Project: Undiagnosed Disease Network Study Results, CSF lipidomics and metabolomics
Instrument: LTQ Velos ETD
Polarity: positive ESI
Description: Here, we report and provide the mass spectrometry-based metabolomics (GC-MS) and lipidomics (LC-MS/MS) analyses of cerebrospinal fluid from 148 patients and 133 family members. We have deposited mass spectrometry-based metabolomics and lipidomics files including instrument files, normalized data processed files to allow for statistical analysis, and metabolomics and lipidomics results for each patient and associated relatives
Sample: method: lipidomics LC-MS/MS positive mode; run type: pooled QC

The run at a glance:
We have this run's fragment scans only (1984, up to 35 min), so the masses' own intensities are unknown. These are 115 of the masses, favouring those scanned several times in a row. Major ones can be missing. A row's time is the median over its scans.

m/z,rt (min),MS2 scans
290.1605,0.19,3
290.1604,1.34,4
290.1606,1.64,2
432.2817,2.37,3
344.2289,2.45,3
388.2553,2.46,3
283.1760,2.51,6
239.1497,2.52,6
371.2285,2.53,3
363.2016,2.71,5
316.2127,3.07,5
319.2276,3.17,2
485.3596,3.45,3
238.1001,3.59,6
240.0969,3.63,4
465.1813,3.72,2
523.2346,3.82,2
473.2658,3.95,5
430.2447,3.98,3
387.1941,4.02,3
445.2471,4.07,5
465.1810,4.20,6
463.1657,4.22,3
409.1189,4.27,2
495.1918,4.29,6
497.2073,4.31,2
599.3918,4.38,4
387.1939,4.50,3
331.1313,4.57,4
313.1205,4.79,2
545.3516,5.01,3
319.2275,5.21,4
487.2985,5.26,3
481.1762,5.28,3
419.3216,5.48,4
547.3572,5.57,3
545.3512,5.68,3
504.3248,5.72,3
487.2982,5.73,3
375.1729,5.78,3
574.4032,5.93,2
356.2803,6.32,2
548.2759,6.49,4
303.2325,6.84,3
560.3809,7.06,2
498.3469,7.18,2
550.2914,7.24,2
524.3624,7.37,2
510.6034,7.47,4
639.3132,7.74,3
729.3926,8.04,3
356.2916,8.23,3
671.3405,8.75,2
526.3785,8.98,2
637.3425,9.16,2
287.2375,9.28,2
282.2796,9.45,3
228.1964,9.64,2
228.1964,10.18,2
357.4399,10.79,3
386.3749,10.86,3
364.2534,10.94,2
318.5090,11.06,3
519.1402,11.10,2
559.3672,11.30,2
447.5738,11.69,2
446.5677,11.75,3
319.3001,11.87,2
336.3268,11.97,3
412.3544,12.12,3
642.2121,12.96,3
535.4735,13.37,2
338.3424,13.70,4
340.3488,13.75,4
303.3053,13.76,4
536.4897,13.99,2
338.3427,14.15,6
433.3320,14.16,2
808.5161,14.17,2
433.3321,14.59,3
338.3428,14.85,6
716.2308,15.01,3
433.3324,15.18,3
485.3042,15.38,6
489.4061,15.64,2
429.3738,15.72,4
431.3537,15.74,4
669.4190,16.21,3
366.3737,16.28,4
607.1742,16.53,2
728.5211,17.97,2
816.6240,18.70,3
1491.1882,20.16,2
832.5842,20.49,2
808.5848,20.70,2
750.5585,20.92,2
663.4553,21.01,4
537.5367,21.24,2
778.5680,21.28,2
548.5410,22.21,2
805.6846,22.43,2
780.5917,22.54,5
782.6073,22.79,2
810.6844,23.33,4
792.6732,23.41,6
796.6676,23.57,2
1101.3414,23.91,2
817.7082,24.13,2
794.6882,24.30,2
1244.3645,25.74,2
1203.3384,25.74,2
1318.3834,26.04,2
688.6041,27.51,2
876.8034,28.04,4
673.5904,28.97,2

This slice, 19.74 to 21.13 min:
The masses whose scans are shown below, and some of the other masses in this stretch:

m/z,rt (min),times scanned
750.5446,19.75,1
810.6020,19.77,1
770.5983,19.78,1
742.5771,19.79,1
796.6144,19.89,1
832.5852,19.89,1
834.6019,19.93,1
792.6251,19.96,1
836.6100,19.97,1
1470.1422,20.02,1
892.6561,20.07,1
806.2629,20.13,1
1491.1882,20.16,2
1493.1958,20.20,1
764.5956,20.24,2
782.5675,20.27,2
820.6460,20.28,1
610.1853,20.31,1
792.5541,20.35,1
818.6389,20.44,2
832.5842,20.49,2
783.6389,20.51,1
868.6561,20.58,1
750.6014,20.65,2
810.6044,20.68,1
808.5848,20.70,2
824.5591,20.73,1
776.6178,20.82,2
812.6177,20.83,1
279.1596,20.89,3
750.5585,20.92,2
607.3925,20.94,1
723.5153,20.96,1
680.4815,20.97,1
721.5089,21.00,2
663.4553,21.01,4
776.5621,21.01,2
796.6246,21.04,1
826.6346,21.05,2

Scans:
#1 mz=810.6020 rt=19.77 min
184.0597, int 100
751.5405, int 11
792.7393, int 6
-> Tentative composition C46H85NO8P+.

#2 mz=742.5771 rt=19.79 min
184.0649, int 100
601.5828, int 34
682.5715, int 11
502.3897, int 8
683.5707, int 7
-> Ion C42H81NO7P+, likely [M+H]+ of C42H80NO7P; structure open. This scan alone may not settle the call.
Annotated peaks:
- 601.5828 C40H75NO2+•

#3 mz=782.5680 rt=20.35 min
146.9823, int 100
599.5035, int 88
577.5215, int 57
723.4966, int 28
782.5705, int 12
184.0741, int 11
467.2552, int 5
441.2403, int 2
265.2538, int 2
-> [M+Na]+ of PC 34:1, C42H82NO8P.
Annotated peaks:
- 146.9823 C2H5NaO4P+
- 467.2552 C23H41NaO6P+
- 577.5215 C37H69O4+
- 723.4966 C39H73NaO8P+ loss of C3H9N
- 782.5705 precursor

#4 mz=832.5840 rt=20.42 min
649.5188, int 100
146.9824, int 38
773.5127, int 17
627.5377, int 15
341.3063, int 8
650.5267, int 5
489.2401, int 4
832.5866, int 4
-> A weak lead: PC 38:4, C46H84NO8P, [M+Na]+.
Annotated peaks:
- 146.9824 C2H5NaO4P+
- 341.3063 C21H41O3+
- 489.2401 C25H39NaO6P+
- 627.5377 C41H71O4+
- 650.5267 C37H74NNaO4P+ loss of C9H10O4
- 773.5127 C43H75NaO8P+ loss of C3H9N
- 832.5866 precursor

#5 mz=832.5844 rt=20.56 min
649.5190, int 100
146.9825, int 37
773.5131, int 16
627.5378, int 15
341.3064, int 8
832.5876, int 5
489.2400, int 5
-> A weak lead: PC 38:4, C46H84NO8P, [M+Na]+.
Annotated peaks:
- 146.9825 C2H5NaO4P+
- 341.3064 C21H41O3+
- 489.2400 C25H39NaO6P+
- 627.5378 C41H71O4+
- 773.5131 C43H75NaO8P+ loss of C3H9N
- 832.5876 precursor

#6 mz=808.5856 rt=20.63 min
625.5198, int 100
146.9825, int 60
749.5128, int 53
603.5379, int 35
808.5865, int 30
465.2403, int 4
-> Tentative composition C44H84NNaO8P+. Class: Glycerophospholipids.
Annotated peaks:
- 146.9825 C2H5NaO4P+
- 603.5379 C39H71O4+
- 749.5128 C41H75NaO8P+ loss of C3H9N
- 808.5865 precursor

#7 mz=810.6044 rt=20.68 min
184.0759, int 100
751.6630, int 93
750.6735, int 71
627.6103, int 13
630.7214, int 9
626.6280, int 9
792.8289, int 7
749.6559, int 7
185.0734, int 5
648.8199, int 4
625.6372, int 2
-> Tentative composition C46H85NO8P+. This scan alone may not settle the call. Much of the strong signal is not assigned to this ion.

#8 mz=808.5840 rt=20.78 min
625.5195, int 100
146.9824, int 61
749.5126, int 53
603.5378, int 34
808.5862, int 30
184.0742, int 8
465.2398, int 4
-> Tentative composition C44H84NNaO8P+. Class: Glycerophospholipids.
Annotated peaks:
- 146.9824 C2H5NaO4P+
- 603.5378 C39H71O4+
- 749.5126 C41H75NaO8P+ loss of C3H9N
- 808.5862 precursor

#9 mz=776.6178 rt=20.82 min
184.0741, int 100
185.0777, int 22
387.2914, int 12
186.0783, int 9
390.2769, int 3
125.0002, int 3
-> [M+H]+ of PC 35:0, C43H86NO8P (rule-based lipid annotation).
Annotated peaks:
- 184.0741 C5H15NO4P+
- 387.2914 C25H39O3+

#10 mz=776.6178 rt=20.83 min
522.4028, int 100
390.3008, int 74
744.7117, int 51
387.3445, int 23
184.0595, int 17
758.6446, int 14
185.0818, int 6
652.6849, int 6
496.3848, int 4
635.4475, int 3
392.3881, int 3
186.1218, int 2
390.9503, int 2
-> Tentative composition C43H87NO8P+.

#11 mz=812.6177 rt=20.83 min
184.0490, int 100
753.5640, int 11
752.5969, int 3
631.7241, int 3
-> Ion formula C46H87NO8P+; adduct and structure open. This scan alone may not settle the call.

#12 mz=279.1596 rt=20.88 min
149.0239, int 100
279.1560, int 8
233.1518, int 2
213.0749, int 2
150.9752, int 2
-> Ion C16H23O4+, likely [M+H]+ of C16H22O4; structure open. Class: Benzene and substituted derivatives.
Annotated peaks:
- 149.0239 C8H5O3+ loss of C8H18O
Possible structures for C16H22O4 [M+H]+ (probability):
- Dibutyl phthalate, CCCCOC(=O)c1ccccc1C(=O)OCCCC, p=0.30
- Diisobutyl phthalate, CC(C)COC(=O)c1ccccc1C(=O)OCC(C)C, p=0.07
- Octyl hydrogen phthalate, CCCCCCCCOC(=O)c1ccccc1C(=O)O, p=0.07
- something else, p=0.56

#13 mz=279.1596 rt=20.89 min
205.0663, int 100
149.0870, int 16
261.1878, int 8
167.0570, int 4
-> Ion formula C16H23O4+; adduct and structure open. This scan alone may not settle the call. Much of the strong signal is not assigned to this ion.

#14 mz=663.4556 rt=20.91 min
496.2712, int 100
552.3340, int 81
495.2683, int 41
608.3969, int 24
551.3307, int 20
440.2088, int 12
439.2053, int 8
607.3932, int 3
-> [M+H]+ of C42H63O4P; best candidate, uncertain: Tris(2,4-di-tert-butylphenyl)phosphate, CC(C)(C)c1ccc(OP(=O)(Oc2ccc(C(C)(C)C)cc2C(C)(C)C)Oc2ccc(C(C)(C)C)cc2C(C)(C)C)c(C(C)(C)C)c1.

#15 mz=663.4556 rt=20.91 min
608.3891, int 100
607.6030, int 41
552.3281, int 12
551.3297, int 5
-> Ion formula C42H64O4P+; adduct and structure open. This scan alone may not settle the call. Much of the strong signal is not assigned to this ion.

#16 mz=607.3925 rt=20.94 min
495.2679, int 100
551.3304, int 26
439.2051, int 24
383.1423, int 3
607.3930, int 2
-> Ion C38H56O4P+, likely [M+H]+ of C38H55O4P; structure open. Class: Organic phosphoric acids and derivatives.
Annotated peaks:
- 439.2051 C26H32O4P+ loss of C12H24
- 495.2679 C30H40O4P+ loss of C8H16
- 551.3304 C34H48O4P+ loss of C4H8
- 607.3930 precursor
Possible structures for C38H55O4P [M+H]+ (probability):
- CC(C)(C)c1ccc(OP(=O)(Oc2ccc(C(C)(C)C)cc2C(C)(C)C)Oc2ccc(C(C)(C)C)cc2C(C)(C)C)cc1 (in silico), p=0.16
- (2-tert-butylphenyl) bis(2,4-ditert-butylphenyl) phosphate, CC(C)(C)c1ccc(OP(=O)(Oc2ccccc2C(C)(C)C)Oc2ccc(C(C)(C)C)cc2C(C)(C)C)c(C(C)(C)C)c1, p=0.04
- something else, p=0.80

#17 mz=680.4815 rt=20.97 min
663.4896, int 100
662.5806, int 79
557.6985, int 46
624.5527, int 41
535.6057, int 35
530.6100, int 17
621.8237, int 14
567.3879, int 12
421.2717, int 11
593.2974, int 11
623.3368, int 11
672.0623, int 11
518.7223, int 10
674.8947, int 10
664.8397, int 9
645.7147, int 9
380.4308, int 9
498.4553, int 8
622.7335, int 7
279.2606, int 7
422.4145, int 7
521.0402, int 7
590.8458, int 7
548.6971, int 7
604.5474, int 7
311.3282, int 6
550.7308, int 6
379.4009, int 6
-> Tentative composition C42H67NO4P+. This ion alone may not settle the call.

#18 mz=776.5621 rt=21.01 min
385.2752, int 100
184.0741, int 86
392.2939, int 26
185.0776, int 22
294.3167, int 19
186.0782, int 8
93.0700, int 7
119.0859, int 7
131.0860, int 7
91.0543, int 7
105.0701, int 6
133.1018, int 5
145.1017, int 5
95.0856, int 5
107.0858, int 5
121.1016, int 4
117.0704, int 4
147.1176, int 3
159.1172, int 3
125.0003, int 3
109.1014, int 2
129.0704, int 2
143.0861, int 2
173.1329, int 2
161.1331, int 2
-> Ion formula C45H79NO7P+; adduct and structure open. Class: Glycerophospholipids.
Annotated peaks:
- 91.0543 C7H7+
- 93.0700 C7H9+
- 95.0856 C7H11+
- 105.0701 C8H9+
- 107.0858 C8H11+
- 119.0859 C9H11+
- 121.1016 C9H13+
- 131.0860 C10H11+
- 133.1018 C10H13+
- 145.1017 C11H13+
- 184.0741 C5H15NO4P+
- 294.3167 C20H40N+
- 385.2752 C25H37O3+
- 392.2939 C20H43NO4P+

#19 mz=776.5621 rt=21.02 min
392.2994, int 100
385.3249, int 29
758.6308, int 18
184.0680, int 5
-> Ion formula C45H79NO7P+; adduct and structure open. This scan alone may not settle the call.

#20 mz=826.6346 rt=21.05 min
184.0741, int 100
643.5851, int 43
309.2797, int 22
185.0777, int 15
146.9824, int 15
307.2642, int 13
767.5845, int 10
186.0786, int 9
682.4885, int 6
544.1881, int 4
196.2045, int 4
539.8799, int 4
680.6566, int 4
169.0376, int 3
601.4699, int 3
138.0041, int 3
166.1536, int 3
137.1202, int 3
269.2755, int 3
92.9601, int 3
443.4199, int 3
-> Ion C47H89NO8P+, likely [M+H]+ of C47H88NO8P; structure open.
Annotated peaks:
- 184.0741 C5H15NO4P+
- 307.2642 C20H35O2+
- 309.2797 C20H37O2+
- 643.5851 C46H75O+

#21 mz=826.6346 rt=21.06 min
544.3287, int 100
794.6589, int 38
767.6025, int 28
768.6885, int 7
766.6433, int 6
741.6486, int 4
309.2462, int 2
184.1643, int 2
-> Ion formula C47H89NO8P+; adduct and structure open. This scan alone may not settle the call. Much of the strong signal is not assigned to this ion.

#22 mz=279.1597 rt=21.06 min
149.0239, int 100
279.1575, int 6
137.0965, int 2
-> [M+H]+ of C16H22O4; a weak lead is Dibutyl phthalate, CCCCOC(=O)c1ccccc1C(=O)OCCCC or something close to it. Class: Benzene and substituted derivatives.
Annotated peaks:
- 149.0239 C8H5O3+ loss of C8H18O
- 279.1575 precursor

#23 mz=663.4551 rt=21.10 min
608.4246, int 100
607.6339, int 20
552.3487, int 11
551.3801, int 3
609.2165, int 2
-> Ion formula C42H64O4P+; adduct and structure open. This scan alone may not settle the call.

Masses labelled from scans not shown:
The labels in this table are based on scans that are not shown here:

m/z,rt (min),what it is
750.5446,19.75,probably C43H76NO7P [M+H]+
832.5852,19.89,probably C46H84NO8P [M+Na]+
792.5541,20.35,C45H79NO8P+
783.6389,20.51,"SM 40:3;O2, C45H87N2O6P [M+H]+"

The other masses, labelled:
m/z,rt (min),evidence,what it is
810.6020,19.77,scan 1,tentatively C46H85NO8P+
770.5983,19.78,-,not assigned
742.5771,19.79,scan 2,probably C42H80NO7P [M+H]+
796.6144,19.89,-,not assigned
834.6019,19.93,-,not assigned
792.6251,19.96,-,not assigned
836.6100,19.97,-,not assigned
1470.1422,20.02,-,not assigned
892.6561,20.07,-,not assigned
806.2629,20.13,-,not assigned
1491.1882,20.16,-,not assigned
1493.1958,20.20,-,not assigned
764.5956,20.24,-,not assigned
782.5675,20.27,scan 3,"PC 34:1, C42H82NO8P [M+Na]+"
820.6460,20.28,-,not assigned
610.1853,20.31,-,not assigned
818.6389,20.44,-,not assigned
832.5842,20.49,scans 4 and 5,"tentatively PC 38:4, C46H84NO8P [M+Na]+"
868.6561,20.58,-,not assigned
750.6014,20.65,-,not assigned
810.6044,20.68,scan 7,tentatively C46H85NO8P+ (the spectrum may be mixed)
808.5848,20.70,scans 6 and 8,tentatively C44H84NNaO8P+
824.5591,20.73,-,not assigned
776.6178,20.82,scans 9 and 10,"PC 35:0, C43H86NO8P [M+H]+"
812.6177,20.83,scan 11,probably C46H87NO8P+
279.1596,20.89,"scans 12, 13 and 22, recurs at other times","tentatively Dibutyl phthalate or an isomer, C16H22O4 [M+H]+, usually a lab contaminant (perhaps background, or a peak's tail)"
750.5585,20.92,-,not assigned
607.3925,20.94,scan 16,probably C38H55O4P [M+H]+
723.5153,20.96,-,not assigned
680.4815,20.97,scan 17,tentatively C42H67NO4P+
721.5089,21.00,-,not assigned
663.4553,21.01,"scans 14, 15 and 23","tentatively Tris(2,4-di-tert-butylphenyl)phosphate, C42H63O4P [M+H]+, usually a lab contaminant"
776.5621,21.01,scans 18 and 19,C45H79NO7P+
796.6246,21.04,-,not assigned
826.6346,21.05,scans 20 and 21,probably C47H88NO8P [M+H]+